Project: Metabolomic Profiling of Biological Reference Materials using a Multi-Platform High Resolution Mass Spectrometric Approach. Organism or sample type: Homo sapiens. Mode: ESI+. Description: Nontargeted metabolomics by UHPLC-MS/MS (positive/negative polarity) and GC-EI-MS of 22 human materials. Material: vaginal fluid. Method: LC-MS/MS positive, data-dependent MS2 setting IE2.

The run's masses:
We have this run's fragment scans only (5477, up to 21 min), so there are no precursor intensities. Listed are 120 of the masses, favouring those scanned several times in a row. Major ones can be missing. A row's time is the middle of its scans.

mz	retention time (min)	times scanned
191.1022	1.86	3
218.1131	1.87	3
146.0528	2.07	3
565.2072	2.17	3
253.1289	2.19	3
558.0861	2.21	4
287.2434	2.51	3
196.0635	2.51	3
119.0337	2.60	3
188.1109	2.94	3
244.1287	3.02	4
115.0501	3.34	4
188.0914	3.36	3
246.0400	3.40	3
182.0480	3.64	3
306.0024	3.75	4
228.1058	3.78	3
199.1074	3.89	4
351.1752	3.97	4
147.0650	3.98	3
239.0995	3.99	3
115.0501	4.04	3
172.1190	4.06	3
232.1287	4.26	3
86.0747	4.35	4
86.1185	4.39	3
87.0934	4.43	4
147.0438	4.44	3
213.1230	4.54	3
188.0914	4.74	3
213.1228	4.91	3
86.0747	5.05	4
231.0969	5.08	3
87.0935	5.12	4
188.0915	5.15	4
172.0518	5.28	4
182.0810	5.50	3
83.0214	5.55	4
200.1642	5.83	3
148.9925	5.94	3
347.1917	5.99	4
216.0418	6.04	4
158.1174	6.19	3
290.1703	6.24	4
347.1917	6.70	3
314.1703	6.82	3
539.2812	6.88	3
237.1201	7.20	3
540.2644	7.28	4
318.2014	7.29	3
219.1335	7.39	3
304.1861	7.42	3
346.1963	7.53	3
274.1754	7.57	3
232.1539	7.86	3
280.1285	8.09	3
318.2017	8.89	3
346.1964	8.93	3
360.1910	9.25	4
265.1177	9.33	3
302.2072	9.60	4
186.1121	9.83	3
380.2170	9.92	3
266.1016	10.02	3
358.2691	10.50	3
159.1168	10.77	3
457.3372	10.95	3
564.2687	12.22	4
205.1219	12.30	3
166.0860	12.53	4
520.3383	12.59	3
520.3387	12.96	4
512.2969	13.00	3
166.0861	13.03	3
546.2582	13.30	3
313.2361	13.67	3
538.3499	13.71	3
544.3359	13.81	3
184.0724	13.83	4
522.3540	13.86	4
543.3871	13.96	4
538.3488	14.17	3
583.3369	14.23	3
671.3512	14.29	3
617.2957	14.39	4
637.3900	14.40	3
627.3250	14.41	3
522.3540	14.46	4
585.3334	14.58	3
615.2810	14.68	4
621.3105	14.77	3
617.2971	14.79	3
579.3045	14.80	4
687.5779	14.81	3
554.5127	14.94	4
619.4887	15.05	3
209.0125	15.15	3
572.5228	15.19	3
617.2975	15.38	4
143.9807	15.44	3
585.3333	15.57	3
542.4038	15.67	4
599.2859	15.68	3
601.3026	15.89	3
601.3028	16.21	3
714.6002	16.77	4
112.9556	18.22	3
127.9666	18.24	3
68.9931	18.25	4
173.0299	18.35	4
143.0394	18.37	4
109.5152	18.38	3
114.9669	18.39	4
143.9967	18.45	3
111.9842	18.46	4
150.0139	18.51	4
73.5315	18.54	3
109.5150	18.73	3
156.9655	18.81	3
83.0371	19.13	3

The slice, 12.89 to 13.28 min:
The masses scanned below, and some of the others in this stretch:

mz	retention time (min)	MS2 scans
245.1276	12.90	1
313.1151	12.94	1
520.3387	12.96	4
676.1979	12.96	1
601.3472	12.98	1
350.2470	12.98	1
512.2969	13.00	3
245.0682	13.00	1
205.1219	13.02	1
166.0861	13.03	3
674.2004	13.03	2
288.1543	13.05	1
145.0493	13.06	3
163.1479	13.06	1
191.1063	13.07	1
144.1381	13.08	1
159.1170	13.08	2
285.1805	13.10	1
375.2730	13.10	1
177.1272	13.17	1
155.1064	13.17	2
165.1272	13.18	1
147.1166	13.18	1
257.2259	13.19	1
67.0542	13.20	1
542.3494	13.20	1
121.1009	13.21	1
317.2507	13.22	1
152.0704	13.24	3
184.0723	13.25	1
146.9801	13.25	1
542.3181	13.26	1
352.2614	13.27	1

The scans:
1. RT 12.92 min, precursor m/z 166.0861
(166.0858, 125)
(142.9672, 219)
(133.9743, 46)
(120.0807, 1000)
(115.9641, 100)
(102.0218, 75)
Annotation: C9H12NO2+; most likely C9H11NO2 as [M+H]+. No structure assigned. (p = 0.96).
Peaks:
- 120.0807 = C8H10N+ loss of CH2O2
- 166.0858 = precursor
Structure candidates for C9H11NO2 [M+H]+, most likely first:
- Phenylalanine, NC(Cc1ccccc1)C(=O)O: 0.46
- something else: 0.54

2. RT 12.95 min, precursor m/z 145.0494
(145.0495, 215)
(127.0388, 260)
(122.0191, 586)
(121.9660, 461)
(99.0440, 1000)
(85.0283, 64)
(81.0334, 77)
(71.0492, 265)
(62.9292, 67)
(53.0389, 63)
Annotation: Ion formula C6H9O4+; adduct and structure open. (p = 1.00).
Peaks:
- 53.0389 = C4H5+ loss of C2H4O4
- 71.0492 = C4H7O+ loss of C2H2O3
- 81.0334 = C5H5O+ loss of CH2O2 + H2O
- 85.0283 = C4H5O2+ loss of C2H4O2
- 99.0440 = C5H7O2+ loss of CH2O2
- 127.0388 = C6H7O3+ loss of H2O
- 145.0495 = precursor

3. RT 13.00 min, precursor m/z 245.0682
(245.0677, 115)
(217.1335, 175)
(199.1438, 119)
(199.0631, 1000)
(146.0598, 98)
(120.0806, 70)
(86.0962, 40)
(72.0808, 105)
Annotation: Best ion formula, uncertain: C10H14ClN2O3+. (p = 0.51).
Peaks:
- 72.0808 = C4H10N+
- 86.0962 = C5H12N+
- 120.0806 = C8H10N+
- 146.0598 = C9H8NO+
- 199.0631 = C9H12ClN2O+ loss of CH2O2
- 245.0677 = precursor

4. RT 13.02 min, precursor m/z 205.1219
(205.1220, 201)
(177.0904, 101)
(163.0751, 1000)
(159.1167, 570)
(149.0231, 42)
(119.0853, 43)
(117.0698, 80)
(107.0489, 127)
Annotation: Ion formula C13H17O2+; adduct and structure open. (p = 1.00).
Peaks:
- 107.0489 = C7H7O+ loss of C6H10O
- 117.0698 = C9H9+ loss of C4H8O2
- 119.0853 = C9H11+ loss of C4H6O2
- 159.1167 = C12H15+ loss of CH2O2
- 163.0751 = C10H11O2+ loss of C3H6
- 177.0904 = C11H13O2+ loss of C2H4
- 205.1220 = precursor

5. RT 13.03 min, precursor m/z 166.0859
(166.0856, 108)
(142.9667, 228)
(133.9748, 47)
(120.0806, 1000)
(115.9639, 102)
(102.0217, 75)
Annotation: C9H12NO2+; most likely C9H11NO2 as [M+H]+. No structure assigned. (p = 0.96).
Peaks:
- 120.0806 = C8H10N+ loss of CH2O2
- 166.0856 = precursor
Structure candidates for C9H11NO2 [M+H]+, most likely first:
- Phenylalanine, NC(Cc1ccccc1)C(=O)O: 0.47
- something else: 0.53

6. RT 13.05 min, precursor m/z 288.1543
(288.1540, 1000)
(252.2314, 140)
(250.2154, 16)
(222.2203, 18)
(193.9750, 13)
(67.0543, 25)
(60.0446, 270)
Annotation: By mass alone: 67.0543 C5H7+, 60.0446 C2H6NO+. Formula: undetermined. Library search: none.

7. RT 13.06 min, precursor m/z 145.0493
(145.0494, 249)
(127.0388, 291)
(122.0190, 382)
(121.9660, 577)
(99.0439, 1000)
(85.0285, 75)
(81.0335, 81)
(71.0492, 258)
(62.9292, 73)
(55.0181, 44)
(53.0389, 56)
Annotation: Ion formula C6H9O4+; adduct and structure open. (p = 0.99).
Peaks:
- 53.0389 = C4H5+ loss of C2H4O4
- 55.0181 = C3H3O+ loss of C3H6O3
- 71.0492 = C4H7O+ loss of C2H2O3
- 81.0335 = C5H5O+ loss of CH2O2 + H2O
- 85.0285 = C4H5O2+ loss of C2H4O2
- 99.0439 = C5H7O2+ loss of CH2O2
- 127.0388 = C6H7O3+ loss of H2O
- 145.0494 = precursor

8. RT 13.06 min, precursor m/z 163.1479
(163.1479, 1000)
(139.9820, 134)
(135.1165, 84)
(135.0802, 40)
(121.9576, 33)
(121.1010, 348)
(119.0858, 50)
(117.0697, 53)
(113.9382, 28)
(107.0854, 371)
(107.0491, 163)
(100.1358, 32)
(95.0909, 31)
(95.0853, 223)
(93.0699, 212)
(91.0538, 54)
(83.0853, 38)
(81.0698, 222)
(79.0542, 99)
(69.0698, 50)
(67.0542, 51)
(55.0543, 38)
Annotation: Ion formula C12H19+; adduct and structure open. (p = 1.00).
Peaks:
- 55.0543 = C4H7+
- 67.0542 = C5H7+ loss of C7H12
- 69.0698 = C5H9+ loss of C7H10
- 79.0542 = C6H7+ loss of C6H12
- 81.0698 = C6H9+ loss of C6H10
- 83.0853 = C6H11+ loss of C6H8
- 91.0538 = C7H7+ loss of C5H12
- 93.0699 = C7H9+ loss of C5H10
- 95.0853 = C7H11+ loss of C5H8
- 107.0854 = C8H11+ loss of C4H8
- 119.0858 = C9H11+ loss of C3H8
- 121.1010 = C9H13+ loss of C3H6
- 135.1165 = C10H15+ loss of C2H4
- 163.1479 = precursor

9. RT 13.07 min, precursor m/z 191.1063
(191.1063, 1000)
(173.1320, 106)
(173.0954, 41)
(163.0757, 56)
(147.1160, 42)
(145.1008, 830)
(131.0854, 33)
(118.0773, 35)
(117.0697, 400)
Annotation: Ion formula C12H15O2+; adduct and structure open. (p = 1.00).
Peaks:
- 117.0697 = C9H9+ loss of C3H6O2
- 131.0854 = C10H11+ loss of C2H4O2
- 145.1008 = C11H13+ loss of CH2O2
- 147.1160 = C11H15+ loss of CO2
- 163.0757 = C10H11O2+ loss of C2H4
- 173.0954 = C12H13O+ loss of H2O
- 191.1063 = precursor

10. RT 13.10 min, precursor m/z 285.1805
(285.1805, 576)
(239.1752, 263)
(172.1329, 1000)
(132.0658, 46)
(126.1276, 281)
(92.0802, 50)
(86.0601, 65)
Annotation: C14H25N2O4+; most likely C14H24N2O4 as [M+H]+. No structure assigned. (p = 0.99).
Peaks:
- 86.0601 = C4H8NO+
- 126.1276 = C8H16N+
- 132.0658 = C5H10NO3+
- 172.1329 = C9H18NO2+
- 239.1752 = C13H23N2O2+ loss of CH2O2
- 285.1805 = precursor
Structure candidates for C14H24N2O4 [M+H]+, most likely first:
- CCC1CCC(NC(=O)C2CC(O)CN2)(C(=O)O)CC1: 0.06
- CCC1CCC(NC(=O)C2COCCN2)(C(=O)O)CC1: 0.03
- CCC1CCC(NC(=O)C(C)NC(C)=O)(C(=O)O)CC1: 0.03
- CCC1CCC(NC(=O)C2(N)CCOC2)(C(=O)O)CC1: 0.03
- something else: 0.85

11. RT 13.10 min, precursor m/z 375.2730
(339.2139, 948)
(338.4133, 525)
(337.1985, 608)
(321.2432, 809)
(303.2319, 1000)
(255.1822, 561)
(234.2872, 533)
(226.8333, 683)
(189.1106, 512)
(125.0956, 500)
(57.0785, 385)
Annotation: Best ion formula, uncertain: C20H39O6+.

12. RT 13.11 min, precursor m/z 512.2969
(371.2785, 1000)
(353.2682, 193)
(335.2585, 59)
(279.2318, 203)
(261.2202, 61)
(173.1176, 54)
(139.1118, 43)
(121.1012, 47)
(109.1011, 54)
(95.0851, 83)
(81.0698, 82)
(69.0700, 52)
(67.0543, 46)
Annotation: Ion formula C23H47NO9P+; adduct and structure open. (p = 0.99).
Peaks:
- 67.0543 = C5H7+
- 69.0700 = C5H9+
- 81.0698 = C6H9+
- 95.0851 = C7H11+
- 109.1011 = C8H13+
- 121.1012 = C9H13+
- 139.1118 = C9H15O+
- 173.1176 = C9H17O3+
- 261.2202 = C18H29O+
- 279.2318 = C18H31O2+
- 335.2585 = C21H35O3+
- 353.2682 = C21H37O4+
- 371.2785 = C21H39O5+

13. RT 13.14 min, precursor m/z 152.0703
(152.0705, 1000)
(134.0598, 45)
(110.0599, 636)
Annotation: C8H10NO2+; most likely C8H9NO2 as [M+H]+. No structure assigned. (p = 0.94).
Peaks:
- 110.0599 = C6H8NO+ loss of C2H2O
- 134.0598 = C8H8NO+ loss of H2O
- 152.0705 = precursor
Structure candidates for C8H9NO2 [M+H]+, most likely first:
- Acetaminophen, CC(=O)Nc1ccc(O)cc1: 0.48
- N-[(E)-2-(furan-3-yl)ethenyl]acetamide, CC(=O)NC=Cc1ccoc1: 0.06
- something else: 0.46

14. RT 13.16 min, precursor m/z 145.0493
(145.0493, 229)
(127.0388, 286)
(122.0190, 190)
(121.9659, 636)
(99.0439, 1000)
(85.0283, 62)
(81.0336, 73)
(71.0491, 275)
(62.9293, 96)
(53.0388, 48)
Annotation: Ion formula C6H9O4+; adduct and structure open. (p = 0.99).
Peaks:
- 53.0388 = C4H5+ loss of C2H4O4
- 71.0491 = C4H7O+ loss of C2H2O3
- 81.0336 = C5H5O+ loss of CH2O2 + H2O
- 85.0283 = C4H5O2+ loss of C2H4O2
- 99.0439 = C5H7O2+ loss of CH2O2
- 127.0388 = C6H7O3+ loss of H2O
- 145.0493 = precursor

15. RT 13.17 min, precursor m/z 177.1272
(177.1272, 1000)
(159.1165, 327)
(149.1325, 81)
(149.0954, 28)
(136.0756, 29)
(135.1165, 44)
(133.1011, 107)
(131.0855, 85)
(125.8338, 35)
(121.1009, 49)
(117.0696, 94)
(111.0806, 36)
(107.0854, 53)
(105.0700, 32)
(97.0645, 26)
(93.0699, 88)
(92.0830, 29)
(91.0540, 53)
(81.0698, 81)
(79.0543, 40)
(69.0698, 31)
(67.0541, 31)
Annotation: Ion formula C12H17O+; adduct and structure open. (p = 1.00).
Peaks:
- 67.0541 = C5H7+
- 69.0698 = C5H9+
- 79.0543 = C6H7+ loss of C6H10O
- 81.0698 = C6H9+ loss of C6H8O
- 91.0540 = C7H7+ loss of C5H10O
- 93.0699 = C7H9+ loss of C5H8O
- 97.0645 = C6H9O+ loss of C6H8
- 105.0700 = C8H9+ loss of C4H8O
- 107.0854 = C8H11+ loss of C4H6O
- 111.0806 = C7H11O+ loss of C5H6
- 117.0696 = C9H9+ loss of C3H8O
- 121.1009 = C9H13+ loss of C3H4O
- 131.0855 = C10H11+ loss of C2H6O
- 133.1011 = C10H13+ loss of C2H4O
- 135.1165 = C10H15+ loss of C2H2O
- 149.0954 = C10H13O+ loss of C2H4
- 149.1325 = C11H17+ loss of CO
- 159.1165 = C12H15+ loss of H2O
- 177.1272 = precursor

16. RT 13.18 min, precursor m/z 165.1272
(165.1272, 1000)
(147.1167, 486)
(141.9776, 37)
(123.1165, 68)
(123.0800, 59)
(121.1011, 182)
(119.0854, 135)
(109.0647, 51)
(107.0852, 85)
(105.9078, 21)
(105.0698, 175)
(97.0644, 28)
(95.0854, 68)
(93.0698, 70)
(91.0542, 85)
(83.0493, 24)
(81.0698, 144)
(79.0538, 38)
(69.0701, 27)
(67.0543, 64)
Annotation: Ion formula C11H17O+; adduct and structure open. (p = 1.00).
Peaks:
- 67.0543 = C5H7+ loss of C6H10O
- 69.0701 = C5H9+ loss of C6H8O
- 79.0538 = C6H7+ loss of C5H10O
- 81.0698 = C6H9+ loss of C5H8O
- 83.0493 = C5H7O+ loss of C6H10
- 91.0542 = C7H7+ loss of C4H10O
- 93.0698 = C7H9+ loss of C4H8O
- 95.0854 = C7H11+ loss of C4H6O
- 97.0644 = C6H9O+ loss of C5H8
- 105.0698 = C8H9+ loss of C3H8O
- 107.0852 = C8H11+ loss of C3H6O
- 109.0647 = C7H9O+ loss of C4H8
- 119.0854 = C9H11+ loss of C2H6O
- 121.1011 = C9H13+ loss of C2H4O
- 123.0800 = C8H11O+ loss of C3H6
- 123.1165 = C9H15+ loss of C2H2O
- 147.1167 = C11H15+ loss of H2O
- 165.1272 = precursor

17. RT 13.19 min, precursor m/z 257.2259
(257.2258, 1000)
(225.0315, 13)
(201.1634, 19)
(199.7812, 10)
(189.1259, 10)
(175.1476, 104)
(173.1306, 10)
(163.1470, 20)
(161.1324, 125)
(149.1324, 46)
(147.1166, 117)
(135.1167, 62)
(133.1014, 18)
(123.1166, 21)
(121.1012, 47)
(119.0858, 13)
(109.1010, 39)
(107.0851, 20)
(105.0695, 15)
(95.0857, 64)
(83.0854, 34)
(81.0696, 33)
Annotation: Ion formula C19H29+; adduct and structure open. (p = 1.00).
Peaks:
- 81.0696 = C6H9+
- 83.0854 = C6H11+
- 95.0857 = C7H11+
- 105.0695 = C8H9+
- 107.0851 = C8H11+
- 109.1010 = C8H13+
- 119.0858 = C9H11+
- 121.1012 = C9H13+
- 123.1166 = C9H15+
- 133.1014 = C10H13+
- 135.1167 = C10H15+
- 147.1166 = C11H15+
- 149.1324 = C11H17+
- 161.1324 = C12H17+ loss of C7H12
- 163.1470 = C12H19+ loss of C7H10
- 175.1476 = C13H19+ loss of C6H10
- 201.1634 = C15H21+ loss of C4H8
- 257.2258 = precursor
Structure candidates, most likely first:
- Androstane-3,17-diol, CC12CCC3C(CCC4CC(O)CCC43C)C1CCC2O as [M+H-2H2O]+: 0.14
- CC12CCCC1C1CC=C3CC(O)CCC3(C)C1CC2 as [M+H-H2O]+: 0.09
- CC12CCCC=C1CCC1C2CCC2(C)C(O)CCC12 as [M+H-H2O]+: 0.09
- something else: 0.68

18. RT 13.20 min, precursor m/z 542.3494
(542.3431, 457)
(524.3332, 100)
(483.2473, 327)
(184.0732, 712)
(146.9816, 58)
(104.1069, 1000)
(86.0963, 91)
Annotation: By mass alone: 104.1069 C5H14NO+, 86.0963 C5H12N+. Formula: undetermined. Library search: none.

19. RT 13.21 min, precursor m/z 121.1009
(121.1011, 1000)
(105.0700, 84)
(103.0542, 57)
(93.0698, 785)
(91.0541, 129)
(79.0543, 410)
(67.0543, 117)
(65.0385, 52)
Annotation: Ion formula C9H13+; adduct and structure open. (p = 1.00).
Peaks:
- 65.0385 = C5H5+ loss of C4H8
- 67.0543 = C5H7+ loss of C4H6
- 79.0543 = C6H7+ loss of C3H6
- 91.0541 = C7H7+ loss of C2H6
- 93.0698 = C7H9+ loss of C2H4
- 105.0700 = C8H9+ loss of CH4
- 121.1011 = precursor

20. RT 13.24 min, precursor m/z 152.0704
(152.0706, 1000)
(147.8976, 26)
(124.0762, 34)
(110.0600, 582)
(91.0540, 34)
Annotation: C8H10NO2+; most likely C8H9NO2 as [M+H]+. No structure assigned. (p = 0.97).
Peaks:
- 91.0540 = C7H7+ loss of CH3NO2
- 110.0600 = C6H8NO+ loss of C2H2O
- 124.0762 = C7H10NO+ loss of CO
- 152.0706 = precursor
Structure candidates for C8H9NO2 [M+H]+, most likely first:
- Acetaminophen, CC(=O)Nc1ccc(O)cc1: 0.30
- something else: 0.70

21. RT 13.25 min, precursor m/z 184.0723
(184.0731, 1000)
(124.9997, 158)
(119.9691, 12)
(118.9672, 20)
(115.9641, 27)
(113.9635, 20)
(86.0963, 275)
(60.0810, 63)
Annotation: [M]+ of C5H15NO4P: Phosphocholine, C[N+](C)(C)CCOP(=O)([O-])O. (p = 0.94).
Peaks:
- 60.0810 = C3H10N+ protonated trimethylamine
- 86.0963 = C5H12N+ loss of H3PO4
- 124.9997 = C2H6O4P+ loss of C3H9N
- 184.0731 = precursor
Structure candidates for C5H14NO4P [M]+, most likely first:
- Phosphocholine, C[N+](C)(C)CCOP(=O)([O-])O: 0.94
- something else: 0.06

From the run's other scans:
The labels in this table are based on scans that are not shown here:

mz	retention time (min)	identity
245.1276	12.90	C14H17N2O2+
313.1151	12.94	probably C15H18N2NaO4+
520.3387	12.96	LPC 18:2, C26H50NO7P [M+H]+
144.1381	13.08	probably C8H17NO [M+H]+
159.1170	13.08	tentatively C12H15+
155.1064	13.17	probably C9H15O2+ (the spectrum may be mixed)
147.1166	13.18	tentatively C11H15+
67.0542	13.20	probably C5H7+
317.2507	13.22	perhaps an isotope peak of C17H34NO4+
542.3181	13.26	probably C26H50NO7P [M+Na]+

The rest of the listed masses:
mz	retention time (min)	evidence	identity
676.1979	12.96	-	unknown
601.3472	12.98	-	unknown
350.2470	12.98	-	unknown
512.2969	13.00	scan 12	C23H47NO9P+
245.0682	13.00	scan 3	tentatively C10H14ClN2O3+
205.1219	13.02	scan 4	C13H17O2+
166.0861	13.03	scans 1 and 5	probably C9H11NO2 [M+H]+
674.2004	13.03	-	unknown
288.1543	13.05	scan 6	unknown
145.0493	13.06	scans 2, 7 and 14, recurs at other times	C6H9O4+ (perhaps background, or a peak's tail)
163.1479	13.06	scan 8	C12H19+
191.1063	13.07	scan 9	C12H15O2+
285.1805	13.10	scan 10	probably C14H24N2O4 [M+H]+
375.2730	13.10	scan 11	tentatively C20H39O6+
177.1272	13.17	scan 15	C12H17O+
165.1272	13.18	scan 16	C11H17O+
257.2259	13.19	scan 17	C19H29+
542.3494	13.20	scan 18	unknown
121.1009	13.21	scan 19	C9H13+
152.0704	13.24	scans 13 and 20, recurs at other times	probably C8H9NO2 [M+H]+ (perhaps background, or a peak's tail)
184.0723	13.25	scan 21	Phosphocholine, C5H15NO4P [M]+
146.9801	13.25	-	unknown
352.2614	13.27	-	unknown